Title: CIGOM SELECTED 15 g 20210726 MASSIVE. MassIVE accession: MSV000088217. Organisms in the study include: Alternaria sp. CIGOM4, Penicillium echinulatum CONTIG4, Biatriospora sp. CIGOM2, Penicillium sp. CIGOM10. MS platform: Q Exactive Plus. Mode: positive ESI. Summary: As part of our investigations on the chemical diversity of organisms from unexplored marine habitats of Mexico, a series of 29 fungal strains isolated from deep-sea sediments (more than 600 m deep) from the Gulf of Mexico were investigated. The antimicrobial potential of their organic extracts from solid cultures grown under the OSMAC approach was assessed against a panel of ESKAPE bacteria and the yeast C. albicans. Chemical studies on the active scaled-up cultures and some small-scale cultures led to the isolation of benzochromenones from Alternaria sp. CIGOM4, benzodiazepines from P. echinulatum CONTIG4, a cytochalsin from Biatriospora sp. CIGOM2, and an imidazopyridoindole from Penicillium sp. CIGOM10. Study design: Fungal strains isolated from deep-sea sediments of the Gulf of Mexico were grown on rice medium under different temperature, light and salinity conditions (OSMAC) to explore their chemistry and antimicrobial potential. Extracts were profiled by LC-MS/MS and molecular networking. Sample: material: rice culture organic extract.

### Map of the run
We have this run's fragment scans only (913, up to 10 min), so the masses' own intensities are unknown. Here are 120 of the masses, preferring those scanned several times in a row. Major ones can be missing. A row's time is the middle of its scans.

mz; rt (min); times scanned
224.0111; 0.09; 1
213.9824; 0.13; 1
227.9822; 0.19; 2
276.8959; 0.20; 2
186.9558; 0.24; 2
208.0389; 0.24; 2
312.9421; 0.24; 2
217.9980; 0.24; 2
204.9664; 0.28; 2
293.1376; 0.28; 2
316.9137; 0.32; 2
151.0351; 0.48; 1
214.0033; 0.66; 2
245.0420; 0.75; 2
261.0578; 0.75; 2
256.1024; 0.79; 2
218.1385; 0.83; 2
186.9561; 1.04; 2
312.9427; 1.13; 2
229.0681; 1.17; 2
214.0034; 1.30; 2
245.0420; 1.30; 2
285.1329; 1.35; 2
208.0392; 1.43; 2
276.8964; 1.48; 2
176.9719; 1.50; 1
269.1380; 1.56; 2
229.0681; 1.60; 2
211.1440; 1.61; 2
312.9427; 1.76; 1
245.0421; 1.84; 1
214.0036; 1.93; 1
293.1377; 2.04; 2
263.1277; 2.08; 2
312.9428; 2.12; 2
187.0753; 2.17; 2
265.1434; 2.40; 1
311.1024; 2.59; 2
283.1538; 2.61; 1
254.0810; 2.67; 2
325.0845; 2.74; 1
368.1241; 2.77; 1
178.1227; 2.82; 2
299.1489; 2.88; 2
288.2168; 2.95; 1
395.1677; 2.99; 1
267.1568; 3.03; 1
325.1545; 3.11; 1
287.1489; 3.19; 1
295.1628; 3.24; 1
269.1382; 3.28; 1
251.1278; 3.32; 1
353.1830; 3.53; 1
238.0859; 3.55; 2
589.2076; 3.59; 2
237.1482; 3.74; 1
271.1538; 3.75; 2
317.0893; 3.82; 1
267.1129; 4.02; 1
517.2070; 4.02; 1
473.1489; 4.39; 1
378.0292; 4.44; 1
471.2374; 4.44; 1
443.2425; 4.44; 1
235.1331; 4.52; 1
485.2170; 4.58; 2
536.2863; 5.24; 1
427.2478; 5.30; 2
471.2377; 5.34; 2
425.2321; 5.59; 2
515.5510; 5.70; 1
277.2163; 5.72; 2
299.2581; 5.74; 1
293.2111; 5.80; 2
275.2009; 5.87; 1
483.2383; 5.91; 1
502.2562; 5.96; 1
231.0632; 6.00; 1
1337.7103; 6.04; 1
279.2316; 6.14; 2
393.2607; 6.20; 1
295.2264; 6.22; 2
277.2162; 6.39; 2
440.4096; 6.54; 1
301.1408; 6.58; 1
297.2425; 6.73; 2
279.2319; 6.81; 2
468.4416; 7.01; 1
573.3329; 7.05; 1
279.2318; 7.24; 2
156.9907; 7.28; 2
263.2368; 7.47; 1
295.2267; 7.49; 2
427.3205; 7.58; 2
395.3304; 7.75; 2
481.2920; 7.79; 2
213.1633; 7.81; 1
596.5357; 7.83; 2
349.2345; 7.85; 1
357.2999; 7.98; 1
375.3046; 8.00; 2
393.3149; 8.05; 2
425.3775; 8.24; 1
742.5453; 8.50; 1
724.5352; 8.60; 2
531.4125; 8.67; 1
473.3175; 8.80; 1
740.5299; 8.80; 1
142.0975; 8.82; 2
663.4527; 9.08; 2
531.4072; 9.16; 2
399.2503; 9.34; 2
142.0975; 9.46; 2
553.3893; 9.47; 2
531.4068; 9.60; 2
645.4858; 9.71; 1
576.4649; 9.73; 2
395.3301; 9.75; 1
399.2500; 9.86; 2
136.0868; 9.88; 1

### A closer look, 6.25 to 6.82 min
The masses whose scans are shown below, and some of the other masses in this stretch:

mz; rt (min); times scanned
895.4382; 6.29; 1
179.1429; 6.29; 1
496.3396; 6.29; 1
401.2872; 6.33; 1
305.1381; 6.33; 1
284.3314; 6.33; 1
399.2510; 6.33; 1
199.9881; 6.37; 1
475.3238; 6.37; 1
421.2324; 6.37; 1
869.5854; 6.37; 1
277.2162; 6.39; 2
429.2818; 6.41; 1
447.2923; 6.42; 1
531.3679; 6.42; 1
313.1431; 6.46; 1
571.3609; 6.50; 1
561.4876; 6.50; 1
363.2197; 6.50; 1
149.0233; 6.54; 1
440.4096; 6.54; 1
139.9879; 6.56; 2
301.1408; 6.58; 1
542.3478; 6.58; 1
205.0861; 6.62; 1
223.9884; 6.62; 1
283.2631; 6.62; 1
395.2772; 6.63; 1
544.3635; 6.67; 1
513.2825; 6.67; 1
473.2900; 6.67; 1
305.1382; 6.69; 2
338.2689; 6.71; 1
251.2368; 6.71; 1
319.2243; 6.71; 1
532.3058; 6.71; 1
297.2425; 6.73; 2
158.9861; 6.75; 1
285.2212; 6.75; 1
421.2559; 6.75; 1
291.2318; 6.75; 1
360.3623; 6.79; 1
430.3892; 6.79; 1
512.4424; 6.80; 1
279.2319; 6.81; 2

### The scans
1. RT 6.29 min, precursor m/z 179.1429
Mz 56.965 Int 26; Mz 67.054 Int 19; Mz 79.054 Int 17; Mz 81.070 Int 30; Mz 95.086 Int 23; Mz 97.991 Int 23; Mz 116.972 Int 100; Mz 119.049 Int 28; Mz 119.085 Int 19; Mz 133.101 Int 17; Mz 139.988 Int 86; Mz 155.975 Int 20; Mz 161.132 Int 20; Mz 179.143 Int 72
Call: Tentative composition C12H19O+. This spectrum alone may not be enough to confirm it.

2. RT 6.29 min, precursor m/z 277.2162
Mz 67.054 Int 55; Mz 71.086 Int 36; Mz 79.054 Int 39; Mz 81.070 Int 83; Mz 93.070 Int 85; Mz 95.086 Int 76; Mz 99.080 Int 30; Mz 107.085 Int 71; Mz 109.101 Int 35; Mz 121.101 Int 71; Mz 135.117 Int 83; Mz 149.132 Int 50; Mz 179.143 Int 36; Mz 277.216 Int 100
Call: Composition C18H29O2+; not identified further.
Annotated peaks: 67.054 C5H7+; 71.086 C5H11+; 79.054 C6H7+; 81.070 C6H9+; 93.070 C7H9+; 95.086 C7H11+; 99.080 C6H11O+; 107.085 C8H11+; 109.101 C8H13+; 121.101 C9H13+; 135.117 C10H15+; 149.132 C11H17+; 179.143 C12H19O+ (C6H10O lost); 277.216 precursor

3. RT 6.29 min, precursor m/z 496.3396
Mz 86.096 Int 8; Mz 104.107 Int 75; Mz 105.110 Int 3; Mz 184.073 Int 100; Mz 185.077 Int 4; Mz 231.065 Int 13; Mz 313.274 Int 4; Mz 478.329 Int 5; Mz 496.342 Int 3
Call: LPC 16:0, C24H50NO7P, [M+H]+; lysophosphatidylcholine by its class-specific fragments. The spectrum gives chain length, not branching or attachment site.
Annotated peaks: 86.096 C5H12N+; 104.107 C5H14NO+; 184.073 C5H15NO4P+; 478.329 C24H49NO6P+ (H2O lost); 496.342 precursor

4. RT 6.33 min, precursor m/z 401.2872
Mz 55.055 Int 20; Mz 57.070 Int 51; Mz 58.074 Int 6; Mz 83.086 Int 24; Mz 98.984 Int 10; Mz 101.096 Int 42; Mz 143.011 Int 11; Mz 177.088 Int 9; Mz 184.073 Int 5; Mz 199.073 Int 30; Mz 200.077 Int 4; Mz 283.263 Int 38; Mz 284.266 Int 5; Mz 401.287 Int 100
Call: C20H42NaO6+; most likely C20H42O6 as [M+Na]+. No structure assigned. This ion alone may not settle the call.
Annotated peaks: 55.055 C4H7+; 57.070 C4H9+; 83.086 C6H11+; 101.096 C6H13O+; 283.263 C18H35O2+; 401.287 precursor

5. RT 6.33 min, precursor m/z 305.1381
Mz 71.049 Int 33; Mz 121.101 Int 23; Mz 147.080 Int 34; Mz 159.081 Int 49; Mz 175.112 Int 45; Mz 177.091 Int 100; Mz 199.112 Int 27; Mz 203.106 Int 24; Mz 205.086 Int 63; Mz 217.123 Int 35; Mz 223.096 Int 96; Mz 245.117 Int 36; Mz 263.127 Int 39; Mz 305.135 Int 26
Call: Tentative composition C17H21O5+.
Annotated peaks: 71.049 C4H7O+; 121.101 C9H13+; 147.080 C10H11O+; 159.081 C11H11O+; 175.112 C12H15O+; 177.091 C11H13O2+; 199.112 C14H15O+; 203.106 C13H15O2+; 205.086 C12H13O3+; 217.123 C14H17O2+ (C3H4O3 lost); 223.096 C12H15O4+ (C5H6O lost); 245.117 C15H17O3+ (C2H4O2 lost); 263.127 C15H19O4+ (C2H2O lost)

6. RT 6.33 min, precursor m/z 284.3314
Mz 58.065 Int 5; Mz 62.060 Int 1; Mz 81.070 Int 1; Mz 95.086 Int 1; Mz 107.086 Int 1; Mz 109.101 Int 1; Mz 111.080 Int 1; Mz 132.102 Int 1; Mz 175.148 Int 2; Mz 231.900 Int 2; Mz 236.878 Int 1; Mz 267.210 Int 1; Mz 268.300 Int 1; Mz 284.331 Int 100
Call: Low-mass fragments fit 81.070 C6H9+, 62.060 C2H8NO+, 58.065 C3H8N+. Formula: undetermined. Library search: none.

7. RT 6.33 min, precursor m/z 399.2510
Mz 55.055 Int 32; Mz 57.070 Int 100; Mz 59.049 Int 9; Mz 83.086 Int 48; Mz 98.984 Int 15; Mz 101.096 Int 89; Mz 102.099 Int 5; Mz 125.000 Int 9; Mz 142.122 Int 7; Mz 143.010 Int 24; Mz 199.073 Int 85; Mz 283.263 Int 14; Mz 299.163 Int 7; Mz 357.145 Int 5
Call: Level 2: Tri(butoxyethyl)phosphate | C18H39O7P | [M+H]+ | CCCCOCCOP(=O)(OCCOCCCC)OCCOCCCC.
Annotated peaks: 55.055 C4H7+; 57.070 C4H9+; 59.049 C3H7O+; 83.086 C6H11+; 98.984 H4O4P+; 101.096 C6H13O+; 125.000 C2H6O4P+; 143.010 C2H8O5P+; 199.073 C6H16O5P+; 299.163 C12H28O6P+

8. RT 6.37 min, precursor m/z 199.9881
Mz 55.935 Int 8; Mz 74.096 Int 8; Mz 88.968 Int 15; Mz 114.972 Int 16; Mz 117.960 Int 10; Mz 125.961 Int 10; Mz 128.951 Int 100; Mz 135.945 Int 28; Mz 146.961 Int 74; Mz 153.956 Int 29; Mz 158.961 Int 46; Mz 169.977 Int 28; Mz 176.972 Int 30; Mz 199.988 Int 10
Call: Reads as inorganic or metal-containing ion.

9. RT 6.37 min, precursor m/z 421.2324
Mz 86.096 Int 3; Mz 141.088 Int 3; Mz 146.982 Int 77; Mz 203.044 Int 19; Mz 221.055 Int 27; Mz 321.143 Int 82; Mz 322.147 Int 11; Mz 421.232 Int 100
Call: Comes out with scan 7, and the two masses fit one molecule, C18H39O7P, as [M+H]+ there and [M+Na]+ here. So this ion is probably C18H39NaO7P+.
Candidates for C18H39O7P [M+Na]+, with the chance of each: Tri(butoxyethyl)phosphate, CCCCOCCOP(=O)(OCCOCCCC)OCCOCCCC (17%); something else (83%)
Annotated peaks: 146.982 C2H5NaO4P+; 203.044 C6H13NaO4P+; 221.055 C6H15NaO5P+; 321.143 C12H27NaO6P+; 421.232 precursor

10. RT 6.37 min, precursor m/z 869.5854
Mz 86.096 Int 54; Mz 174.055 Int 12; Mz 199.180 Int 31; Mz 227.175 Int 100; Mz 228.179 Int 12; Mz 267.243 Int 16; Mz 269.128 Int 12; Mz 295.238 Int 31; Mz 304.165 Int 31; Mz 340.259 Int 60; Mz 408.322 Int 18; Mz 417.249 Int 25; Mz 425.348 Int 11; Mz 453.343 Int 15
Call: C46H77N8O8+; most likely C46H76N8O8 as [M+H]+. No structure assigned.
Candidates for C46H76N8O8 [M+H]+, with the chance of each: CC(C)CC1NC(=O)C(CC(=O)c2ccccc2N)NC(=O)C(CC(C)C)NC(=O)C(CC(C)C)NC(=O)C(CC(C)C)NC(=O)C(CC(C)C)NC(=O)C(CC(C)C)NC1=O (in silico) (12%); something else (88%)
Annotated peaks: 86.096 C5H12N+; 174.055 C10H8NO2+; 199.180 C11H23N2O+; 227.175 C12H23N2O2+; 267.243 C16H31N2O+; 269.128 C16H17N2O2+; 295.238 C17H31N2O2+; 304.165 C16H22N3O3+; 340.259 C18H34N3O3+; 408.322 C23H42N3O3+; 425.348 C23H45N4O3+

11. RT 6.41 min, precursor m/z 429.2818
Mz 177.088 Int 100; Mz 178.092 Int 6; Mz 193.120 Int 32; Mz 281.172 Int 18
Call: Formula candidates: C21H42NaO7+, score 0.66. If right, neutral C21H42O7, [M+Na]+. Under C21H42NaO7+: assigned product ions: 281.172 C14H26NaO4+, 193.120 C10H18NaO2+. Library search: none.

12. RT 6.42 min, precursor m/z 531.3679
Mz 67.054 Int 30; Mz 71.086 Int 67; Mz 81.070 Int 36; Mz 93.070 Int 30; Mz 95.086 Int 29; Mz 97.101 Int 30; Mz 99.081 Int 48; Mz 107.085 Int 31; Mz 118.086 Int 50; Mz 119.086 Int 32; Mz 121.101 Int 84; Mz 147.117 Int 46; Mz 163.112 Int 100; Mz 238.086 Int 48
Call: Composition C32H51O6+; not identified further.
Annotated peaks: 67.054 C5H7+; 71.086 C5H11+; 81.070 C6H9+; 93.070 C7H9+; 95.086 C7H11+; 97.101 C7H13+; 99.081 C6H11O+; 107.085 C8H11+; 119.086 C9H11+; 121.101 C9H13+; 147.117 C11H15+; 163.112 C11H15O+

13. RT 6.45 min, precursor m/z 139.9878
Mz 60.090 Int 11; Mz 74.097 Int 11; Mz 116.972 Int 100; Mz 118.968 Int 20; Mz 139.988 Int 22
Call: Reads as inorganic or metal-containing ion.

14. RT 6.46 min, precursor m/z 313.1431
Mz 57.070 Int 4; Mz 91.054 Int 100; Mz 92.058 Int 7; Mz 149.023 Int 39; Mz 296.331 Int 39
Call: Likely Benzyl butyl phthalate, CCCCOC(=O)c1ccccc1C(=O)OCc1ccccc1 or a close isomer (C19H20O4, [M+H]+).
Candidates for C19H20O4 [M+H]+, with the chance of each: Benzyl butyl phthalate, CCCCOC(=O)c1ccccc1C(=O)OCc1ccccc1 (36%); something else (64%)
Annotated peaks: 91.054 C7H7+; 149.023 C8H5O3+

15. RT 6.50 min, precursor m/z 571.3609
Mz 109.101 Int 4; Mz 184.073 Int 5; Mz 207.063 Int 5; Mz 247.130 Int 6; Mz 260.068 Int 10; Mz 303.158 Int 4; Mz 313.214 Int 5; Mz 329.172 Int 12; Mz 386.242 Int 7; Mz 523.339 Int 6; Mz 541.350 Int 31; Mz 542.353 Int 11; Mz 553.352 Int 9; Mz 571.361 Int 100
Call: Tentative composition C32H52NaO7+.
Annotated peaks: 109.101 C8H13+; 207.063 C9H12NaO4+; 247.130 C13H20NaO3+; 260.068 C14H12O5+•; 303.158 C16H24NaO4+; 313.214 C19H30NaO2+; 329.172 C18H26NaO4+; 386.242 C22H35NaO4+•; 523.339 C31H48NaO5+ (CH4O2 lost); 541.350 C31H50NaO6+ (CH2O lost); 553.352 C32H50NaO6+ (H2O lost); 571.361 precursor

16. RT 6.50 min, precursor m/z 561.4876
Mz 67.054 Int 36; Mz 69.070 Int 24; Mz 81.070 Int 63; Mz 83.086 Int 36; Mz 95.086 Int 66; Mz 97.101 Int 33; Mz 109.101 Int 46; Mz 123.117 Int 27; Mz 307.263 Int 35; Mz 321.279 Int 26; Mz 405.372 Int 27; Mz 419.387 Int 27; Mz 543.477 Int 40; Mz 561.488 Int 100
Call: Composition C36H65O4+; not identified further.
Annotated peaks: 67.054 C5H7+; 69.070 C5H9+; 81.070 C6H9+; 83.086 C6H11+; 95.086 C7H11+; 97.101 C7H13+; 109.101 C8H13+; 123.117 C9H15+; 307.263 C20H35O2+; 321.279 C21H37O2+; 405.372 C27H49O2+; 419.387 C28H51O2+; 543.477 C36H63O3+ (H2O lost); 561.488 precursor

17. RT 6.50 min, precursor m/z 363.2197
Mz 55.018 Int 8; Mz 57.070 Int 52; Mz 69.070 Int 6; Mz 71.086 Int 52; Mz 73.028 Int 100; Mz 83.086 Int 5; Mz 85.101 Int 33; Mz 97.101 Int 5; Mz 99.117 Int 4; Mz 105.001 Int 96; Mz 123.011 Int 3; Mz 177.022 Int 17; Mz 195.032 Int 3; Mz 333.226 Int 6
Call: Tentative composition C18H35O5S+.
Candidates for C18H34O5S [M+H]+, with the chance of each: CCCCCCCCCCCCOC(=O)CCS(=O)CCC(=O)O (in silico) (17%); something else (83%)
Annotated peaks: 55.018 C3H3O+; 57.070 C4H9+; 69.070 C5H9+; 71.086 C5H11+; 73.028 C3H5O2+; 83.086 C6H11+; 85.101 C6H13+; 97.101 C7H13+; 99.117 C7H15+; 105.001 C3H5O2S+; 177.022 C6H9O4S+

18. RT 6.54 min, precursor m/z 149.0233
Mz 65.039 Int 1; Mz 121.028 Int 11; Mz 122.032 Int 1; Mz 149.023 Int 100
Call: Composition C8H5O3+; not identified further.
Annotated peaks: 65.039 C5H5+ (C3O3 lost); 121.028 C7H5O2+ (CO lost); 149.023 precursor

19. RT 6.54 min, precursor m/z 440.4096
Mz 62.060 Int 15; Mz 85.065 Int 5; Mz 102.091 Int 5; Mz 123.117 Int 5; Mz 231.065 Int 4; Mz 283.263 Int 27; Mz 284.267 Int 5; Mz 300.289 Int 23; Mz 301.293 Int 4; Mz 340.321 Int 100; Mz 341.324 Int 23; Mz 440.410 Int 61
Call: C27H54NO3+; most likely C27H53NO3 as [M+H]+. No structure assigned.
Candidates for C27H53NO3 [M+H]+, with the chance of each: CCCCCCCCCCCCCCCC(=O)OCCN1C(C)(C)CC(O)CC1(C)C (in silico) (20%); something else (80%)
Annotated peaks: 62.060 C2H8NO+; 85.065 C5H9O+; 102.091 C5H12NO+; 123.117 C9H15+; 283.263 C18H35O2+; 300.289 C18H38NO2+; 340.321 C21H42NO2+; 440.410 precursor

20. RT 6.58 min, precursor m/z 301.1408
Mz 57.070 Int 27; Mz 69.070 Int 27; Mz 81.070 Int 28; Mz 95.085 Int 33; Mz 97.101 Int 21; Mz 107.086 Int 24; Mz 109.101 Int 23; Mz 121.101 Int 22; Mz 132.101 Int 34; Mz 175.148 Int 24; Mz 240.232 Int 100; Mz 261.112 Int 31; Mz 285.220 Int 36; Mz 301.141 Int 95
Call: Low-mass fragments fit 121.101 C9H13+, 109.101 C8H13+, 107.086 C8H11+, 97.101 C7H13+, 95.085 C7H11+, 81.070 C6H9+, 69.070 C5H9+, 57.070 C4H9+. Formula: undetermined. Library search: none.

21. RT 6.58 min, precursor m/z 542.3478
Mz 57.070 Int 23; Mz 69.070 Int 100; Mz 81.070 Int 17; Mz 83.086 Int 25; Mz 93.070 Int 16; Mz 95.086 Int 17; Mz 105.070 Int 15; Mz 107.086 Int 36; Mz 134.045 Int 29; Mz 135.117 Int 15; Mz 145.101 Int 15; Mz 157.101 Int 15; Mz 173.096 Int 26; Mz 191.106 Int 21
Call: Formula candidates: C32H48NO6+, score 0.86. Under C32H48NO6+: assigned product ions: 191.106 C12H15O2+, 173.096 C12H13O+, 157.101 C12H13+, 145.101 C11H13+, 135.117 C10H15+, 134.045 C4H8NO4+, 107.086 C8H11+, 105.070 C8H9+, 95.086 C7H11+, 93.070 C7H9+, 83.086 C6H11+, 81.070 C6H9+, 69.070 C5H9+, 57.070 C4H9+. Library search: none.

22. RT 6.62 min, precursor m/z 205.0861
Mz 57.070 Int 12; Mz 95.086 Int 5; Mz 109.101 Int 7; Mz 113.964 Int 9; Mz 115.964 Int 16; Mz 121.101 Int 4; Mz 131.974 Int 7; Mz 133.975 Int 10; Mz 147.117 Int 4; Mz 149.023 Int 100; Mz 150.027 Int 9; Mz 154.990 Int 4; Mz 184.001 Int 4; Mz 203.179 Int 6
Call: Composition C12H13O3+; not identified further.
Candidates for C12H14O4 [M+H-H2O]+, with the chance of each: Diethyl phthalate, CCOC(=O)c1ccccc1C(=O)OCC (10%); Monobutyl phthalate, CCCCOC(=O)c1ccccc1C(=O)O (3%); something else (87%)
Annotated peaks: 57.070 C4H9+; 121.101 C9H13+ (C3O3 lost); 149.023 C8H5O3+ (C4H8 lost)

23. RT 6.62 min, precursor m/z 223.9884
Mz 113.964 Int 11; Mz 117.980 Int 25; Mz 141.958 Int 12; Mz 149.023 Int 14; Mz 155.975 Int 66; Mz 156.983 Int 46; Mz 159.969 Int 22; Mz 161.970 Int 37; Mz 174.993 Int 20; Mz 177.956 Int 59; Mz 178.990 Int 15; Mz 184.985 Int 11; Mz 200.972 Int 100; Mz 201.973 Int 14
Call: Reads as inorganic or metal-containing ion.

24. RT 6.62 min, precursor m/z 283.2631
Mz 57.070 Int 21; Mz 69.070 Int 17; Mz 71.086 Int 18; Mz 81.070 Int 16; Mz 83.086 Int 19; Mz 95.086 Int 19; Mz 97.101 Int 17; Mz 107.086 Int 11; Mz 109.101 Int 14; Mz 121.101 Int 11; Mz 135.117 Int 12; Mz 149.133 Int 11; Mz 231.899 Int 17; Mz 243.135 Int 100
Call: Composition C18H35O2+; not identified further.
Annotated peaks: 57.070 C4H9+; 69.070 C5H9+; 71.086 C5H11+; 81.070 C6H9+; 83.086 C6H11+; 95.086 C7H11+; 97.101 C7H13+; 107.086 C8H11+; 109.101 C8H13+; 121.101 C9H13+; 135.117 C10H15+; 149.133 C11H17+

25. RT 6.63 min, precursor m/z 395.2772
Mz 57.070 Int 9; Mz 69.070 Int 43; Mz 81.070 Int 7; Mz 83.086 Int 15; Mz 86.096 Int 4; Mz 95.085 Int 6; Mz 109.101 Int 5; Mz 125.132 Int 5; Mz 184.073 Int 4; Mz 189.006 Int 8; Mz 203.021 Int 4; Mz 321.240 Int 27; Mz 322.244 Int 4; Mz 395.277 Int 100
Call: Low-mass fragments fit 125.132 C9H17+, 109.101 C8H13+, 95.085 C7H11+, 86.096 C5H12N+, 83.086 C6H11+, 81.070 C6H9+, 69.070 C5H9+, 57.070 C4H9+. Formula: undetermined. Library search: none.

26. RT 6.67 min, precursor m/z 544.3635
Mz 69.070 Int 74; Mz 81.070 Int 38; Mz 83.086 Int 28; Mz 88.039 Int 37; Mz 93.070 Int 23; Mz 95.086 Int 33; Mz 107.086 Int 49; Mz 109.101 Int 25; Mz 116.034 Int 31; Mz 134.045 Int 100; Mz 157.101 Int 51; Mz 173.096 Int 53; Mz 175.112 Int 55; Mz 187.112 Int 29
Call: C32H50NO6+; most likely C32H49NO6 as [M+H]+. No structure assigned.
Annotated peaks: 69.070 C5H9+; 81.070 C6H9+; 83.086 C6H11+; 88.039 C3H6NO2+; 93.070 C7H9+; 95.086 C7H11+; 107.086 C8H11+; 109.101 C8H13+; 116.034 C4H6NO3+; 134.045 C4H8NO4+; 157.101 C12H13+; 173.096 C12H13O+; 175.112 C12H15O+; 187.112 C13H15O+

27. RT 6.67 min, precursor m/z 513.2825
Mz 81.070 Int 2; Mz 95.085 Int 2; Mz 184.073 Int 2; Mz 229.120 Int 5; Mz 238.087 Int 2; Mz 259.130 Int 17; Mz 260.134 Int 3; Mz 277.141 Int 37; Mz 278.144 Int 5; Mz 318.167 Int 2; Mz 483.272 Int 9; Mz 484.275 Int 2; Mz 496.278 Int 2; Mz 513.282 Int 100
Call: Tentative composition C28H42NaO7+.
Annotated peaks: 81.070 C6H9+; 95.085 C7H11+; 229.120 C13H18NaO2+; 259.130 C14H20NaO3+; 277.141 C14H22NaO4+; 483.272 C27H40NaO6+ (CH2O lost); 513.282 precursor

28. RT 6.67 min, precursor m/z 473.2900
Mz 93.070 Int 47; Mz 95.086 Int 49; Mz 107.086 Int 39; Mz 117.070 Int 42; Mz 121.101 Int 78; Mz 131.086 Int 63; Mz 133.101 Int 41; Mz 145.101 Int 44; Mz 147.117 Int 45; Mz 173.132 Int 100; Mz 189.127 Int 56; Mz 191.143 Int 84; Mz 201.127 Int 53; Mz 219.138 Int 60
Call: Tentative composition C28H41O6+.
Annotated peaks: 93.070 C7H9+; 95.086 C7H11+; 107.086 C8H11+; 117.070 C9H9+; 121.101 C9H13+; 131.086 C10H11+; 133.101 C10H13+; 145.101 C11H13+; 147.117 C11H15+; 173.132 C13H17+; 189.127 C13H17O+; 191.143 C13H19O+; 201.127 C14H17O+; 219.138 C14H19O2+

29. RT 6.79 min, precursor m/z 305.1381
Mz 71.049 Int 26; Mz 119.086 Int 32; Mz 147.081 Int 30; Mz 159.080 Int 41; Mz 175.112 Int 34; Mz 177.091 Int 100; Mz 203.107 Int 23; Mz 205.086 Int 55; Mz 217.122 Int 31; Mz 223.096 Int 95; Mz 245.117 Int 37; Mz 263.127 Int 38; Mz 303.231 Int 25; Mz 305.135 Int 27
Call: Tentative composition C17H21O5+.
Annotated peaks: 71.049 C4H7O+; 119.086 C9H11+; 147.081 C10H11O+; 159.080 C11H11O+; 175.112 C12H15O+; 177.091 C11H13O2+; 203.107 C13H15O2+; 205.086 C12H13O3+; 217.122 C14H17O2+ (C3H4O3 lost); 223.096 C12H15O4+ (C5H6O lost); 245.117 C15H17O3+ (C2H4O2 lost); 263.127 C15H19O4+ (C2H2O lost); 305.135 precursor

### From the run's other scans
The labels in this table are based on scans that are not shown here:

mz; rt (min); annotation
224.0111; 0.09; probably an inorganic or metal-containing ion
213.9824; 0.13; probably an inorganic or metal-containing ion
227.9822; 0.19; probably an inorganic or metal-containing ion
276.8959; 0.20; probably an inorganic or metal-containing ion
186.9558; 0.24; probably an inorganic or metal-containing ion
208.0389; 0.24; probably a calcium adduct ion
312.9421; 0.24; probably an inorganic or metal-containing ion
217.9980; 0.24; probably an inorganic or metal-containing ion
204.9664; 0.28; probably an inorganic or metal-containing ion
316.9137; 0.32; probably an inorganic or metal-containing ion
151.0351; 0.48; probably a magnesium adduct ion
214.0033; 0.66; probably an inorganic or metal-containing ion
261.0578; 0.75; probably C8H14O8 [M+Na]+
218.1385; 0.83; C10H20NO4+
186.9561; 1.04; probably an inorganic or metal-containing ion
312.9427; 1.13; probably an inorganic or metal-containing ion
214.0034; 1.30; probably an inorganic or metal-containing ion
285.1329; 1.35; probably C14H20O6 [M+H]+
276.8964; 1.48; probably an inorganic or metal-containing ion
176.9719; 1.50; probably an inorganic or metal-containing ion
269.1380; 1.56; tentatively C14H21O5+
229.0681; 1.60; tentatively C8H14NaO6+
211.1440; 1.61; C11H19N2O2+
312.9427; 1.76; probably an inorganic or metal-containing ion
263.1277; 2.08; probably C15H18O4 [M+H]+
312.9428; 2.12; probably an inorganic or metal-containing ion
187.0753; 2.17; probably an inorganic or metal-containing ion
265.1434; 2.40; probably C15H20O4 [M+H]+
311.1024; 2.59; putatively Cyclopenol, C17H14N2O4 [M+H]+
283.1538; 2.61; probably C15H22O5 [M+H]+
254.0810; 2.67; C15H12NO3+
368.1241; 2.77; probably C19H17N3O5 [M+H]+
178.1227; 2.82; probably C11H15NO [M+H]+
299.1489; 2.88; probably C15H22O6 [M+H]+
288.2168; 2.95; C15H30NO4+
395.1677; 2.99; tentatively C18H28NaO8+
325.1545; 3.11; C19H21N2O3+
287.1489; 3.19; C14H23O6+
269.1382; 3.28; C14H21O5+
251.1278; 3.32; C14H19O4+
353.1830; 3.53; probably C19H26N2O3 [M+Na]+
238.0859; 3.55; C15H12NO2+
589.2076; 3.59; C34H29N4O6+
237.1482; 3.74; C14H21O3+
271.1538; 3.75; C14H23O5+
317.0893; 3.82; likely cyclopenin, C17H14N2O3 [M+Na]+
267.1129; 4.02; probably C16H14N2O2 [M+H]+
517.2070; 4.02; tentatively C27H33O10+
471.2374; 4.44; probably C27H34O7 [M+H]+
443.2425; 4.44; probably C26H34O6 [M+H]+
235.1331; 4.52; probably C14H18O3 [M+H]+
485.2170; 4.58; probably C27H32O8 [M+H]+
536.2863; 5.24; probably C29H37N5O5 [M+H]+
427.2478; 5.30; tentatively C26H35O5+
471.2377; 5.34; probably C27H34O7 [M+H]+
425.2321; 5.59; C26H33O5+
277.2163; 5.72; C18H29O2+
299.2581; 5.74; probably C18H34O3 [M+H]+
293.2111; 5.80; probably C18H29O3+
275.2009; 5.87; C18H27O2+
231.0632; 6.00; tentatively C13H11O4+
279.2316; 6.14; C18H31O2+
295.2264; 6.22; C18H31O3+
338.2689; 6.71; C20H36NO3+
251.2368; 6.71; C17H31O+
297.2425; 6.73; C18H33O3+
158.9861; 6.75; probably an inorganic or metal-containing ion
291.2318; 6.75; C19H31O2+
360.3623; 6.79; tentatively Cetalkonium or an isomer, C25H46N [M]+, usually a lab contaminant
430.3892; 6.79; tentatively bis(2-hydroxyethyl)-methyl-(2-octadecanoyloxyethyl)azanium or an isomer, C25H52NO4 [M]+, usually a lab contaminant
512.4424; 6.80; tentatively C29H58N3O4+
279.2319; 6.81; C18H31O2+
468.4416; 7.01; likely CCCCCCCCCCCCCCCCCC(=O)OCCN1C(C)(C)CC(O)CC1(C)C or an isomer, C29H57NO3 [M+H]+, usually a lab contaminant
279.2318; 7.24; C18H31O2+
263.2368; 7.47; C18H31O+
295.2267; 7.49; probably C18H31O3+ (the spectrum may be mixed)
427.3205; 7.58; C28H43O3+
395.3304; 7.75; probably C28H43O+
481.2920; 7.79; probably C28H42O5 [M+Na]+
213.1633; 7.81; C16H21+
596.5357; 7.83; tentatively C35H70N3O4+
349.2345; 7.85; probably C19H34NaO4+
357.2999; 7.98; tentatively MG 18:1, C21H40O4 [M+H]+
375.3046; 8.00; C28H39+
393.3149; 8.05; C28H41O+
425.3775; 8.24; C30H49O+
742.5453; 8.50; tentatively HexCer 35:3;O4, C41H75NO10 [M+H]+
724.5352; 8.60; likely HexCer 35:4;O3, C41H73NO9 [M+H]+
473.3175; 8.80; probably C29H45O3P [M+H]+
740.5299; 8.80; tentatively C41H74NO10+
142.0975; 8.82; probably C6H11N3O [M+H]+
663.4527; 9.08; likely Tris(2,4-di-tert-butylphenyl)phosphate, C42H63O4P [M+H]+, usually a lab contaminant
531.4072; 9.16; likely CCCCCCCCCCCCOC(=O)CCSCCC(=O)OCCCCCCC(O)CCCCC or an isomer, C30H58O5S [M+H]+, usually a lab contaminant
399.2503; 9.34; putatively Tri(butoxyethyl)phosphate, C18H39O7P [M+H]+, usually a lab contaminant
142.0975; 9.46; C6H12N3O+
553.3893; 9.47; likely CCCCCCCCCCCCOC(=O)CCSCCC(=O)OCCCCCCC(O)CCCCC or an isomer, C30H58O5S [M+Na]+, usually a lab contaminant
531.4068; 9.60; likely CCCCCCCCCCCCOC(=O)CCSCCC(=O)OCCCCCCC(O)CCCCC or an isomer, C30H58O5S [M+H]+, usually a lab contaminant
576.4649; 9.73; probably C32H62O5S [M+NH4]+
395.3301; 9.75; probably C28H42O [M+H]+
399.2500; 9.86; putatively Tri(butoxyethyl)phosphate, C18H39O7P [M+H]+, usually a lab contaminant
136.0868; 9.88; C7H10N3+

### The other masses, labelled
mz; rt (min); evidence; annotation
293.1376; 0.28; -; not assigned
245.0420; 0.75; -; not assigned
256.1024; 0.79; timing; probably [M+NH4]+ of the molecule that gives 261.0578 (C8H14O8)
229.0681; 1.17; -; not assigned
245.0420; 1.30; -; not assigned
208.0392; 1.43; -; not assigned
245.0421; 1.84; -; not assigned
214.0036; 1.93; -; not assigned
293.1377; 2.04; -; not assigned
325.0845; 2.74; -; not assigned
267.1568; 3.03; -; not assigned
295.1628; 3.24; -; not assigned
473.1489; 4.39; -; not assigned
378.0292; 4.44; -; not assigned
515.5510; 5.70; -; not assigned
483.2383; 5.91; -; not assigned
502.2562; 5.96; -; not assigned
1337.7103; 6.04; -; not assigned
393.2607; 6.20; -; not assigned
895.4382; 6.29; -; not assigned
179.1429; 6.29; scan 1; tentatively C12H19O+
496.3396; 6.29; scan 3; LPC 16:0, C24H50NO7P [M+H]+
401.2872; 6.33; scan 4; probably C20H42O6 [M+Na]+
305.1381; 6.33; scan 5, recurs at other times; tentatively C17H21O5+ (perhaps background, or a peak's tail)
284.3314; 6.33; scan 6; not assigned
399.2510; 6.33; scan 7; putatively Tri(butoxyethyl)phosphate, C18H39O7P [M+H]+, usually a lab contaminant
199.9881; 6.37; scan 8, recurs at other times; probably an inorganic or metal-containing ion (perhaps background, or a peak's tail)
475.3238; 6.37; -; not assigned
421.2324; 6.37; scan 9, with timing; probably [M+Na]+ of the molecule that gives 399.2510 (putatively Tri(butoxyethyl)phosphate), usually a lab contaminant
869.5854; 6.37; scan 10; probably C46H76N8O8 [M+H]+
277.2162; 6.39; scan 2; C18H29O2+
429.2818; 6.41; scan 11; not assigned
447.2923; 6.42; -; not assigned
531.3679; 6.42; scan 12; C32H51O6+
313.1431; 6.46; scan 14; likely Benzyl butyl phthalate or an isomer, C19H20O4 [M+H]+, usually a lab contaminant
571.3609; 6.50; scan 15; tentatively C32H52NaO7+
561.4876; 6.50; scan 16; C36H65O4+
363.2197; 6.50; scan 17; tentatively C18H35O5S+
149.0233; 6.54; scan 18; C8H5O3+
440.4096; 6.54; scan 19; probably C27H53NO3 [M+H]+
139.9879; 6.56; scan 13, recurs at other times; probably an inorganic or metal-containing ion (perhaps background, or a peak's tail)
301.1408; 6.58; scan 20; not assigned
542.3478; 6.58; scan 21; not assigned
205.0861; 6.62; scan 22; C12H13O3+
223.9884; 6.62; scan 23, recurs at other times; probably an inorganic or metal-containing ion (perhaps background, or a peak's tail)
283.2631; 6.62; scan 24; C18H35O2+
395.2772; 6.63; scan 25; not assigned
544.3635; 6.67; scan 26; probably C32H49NO6 [M+H]+
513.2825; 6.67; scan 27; tentatively C28H42NaO7+
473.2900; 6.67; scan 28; tentatively C28H41O6+
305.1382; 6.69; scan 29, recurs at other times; tentatively C17H21O5+ (perhaps background, or a peak's tail)
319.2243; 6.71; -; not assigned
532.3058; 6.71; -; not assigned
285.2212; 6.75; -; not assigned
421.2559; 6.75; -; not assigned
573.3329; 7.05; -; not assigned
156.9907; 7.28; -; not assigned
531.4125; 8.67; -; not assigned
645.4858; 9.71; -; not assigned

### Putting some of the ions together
- At 0.75 min, 2 masses probably come from one molecule, C8H14O8: 261.0578 [M+Na]+ and 256.1024 [M+NH4]+.
- At 6.33 min, 2 masses probably come from one molecule, putatively Tri(butoxyethyl)phosphate (C18H39O7P), usually a lab contaminant: 399.2510 [M+H]+ and 421.2324 [M+Na]+.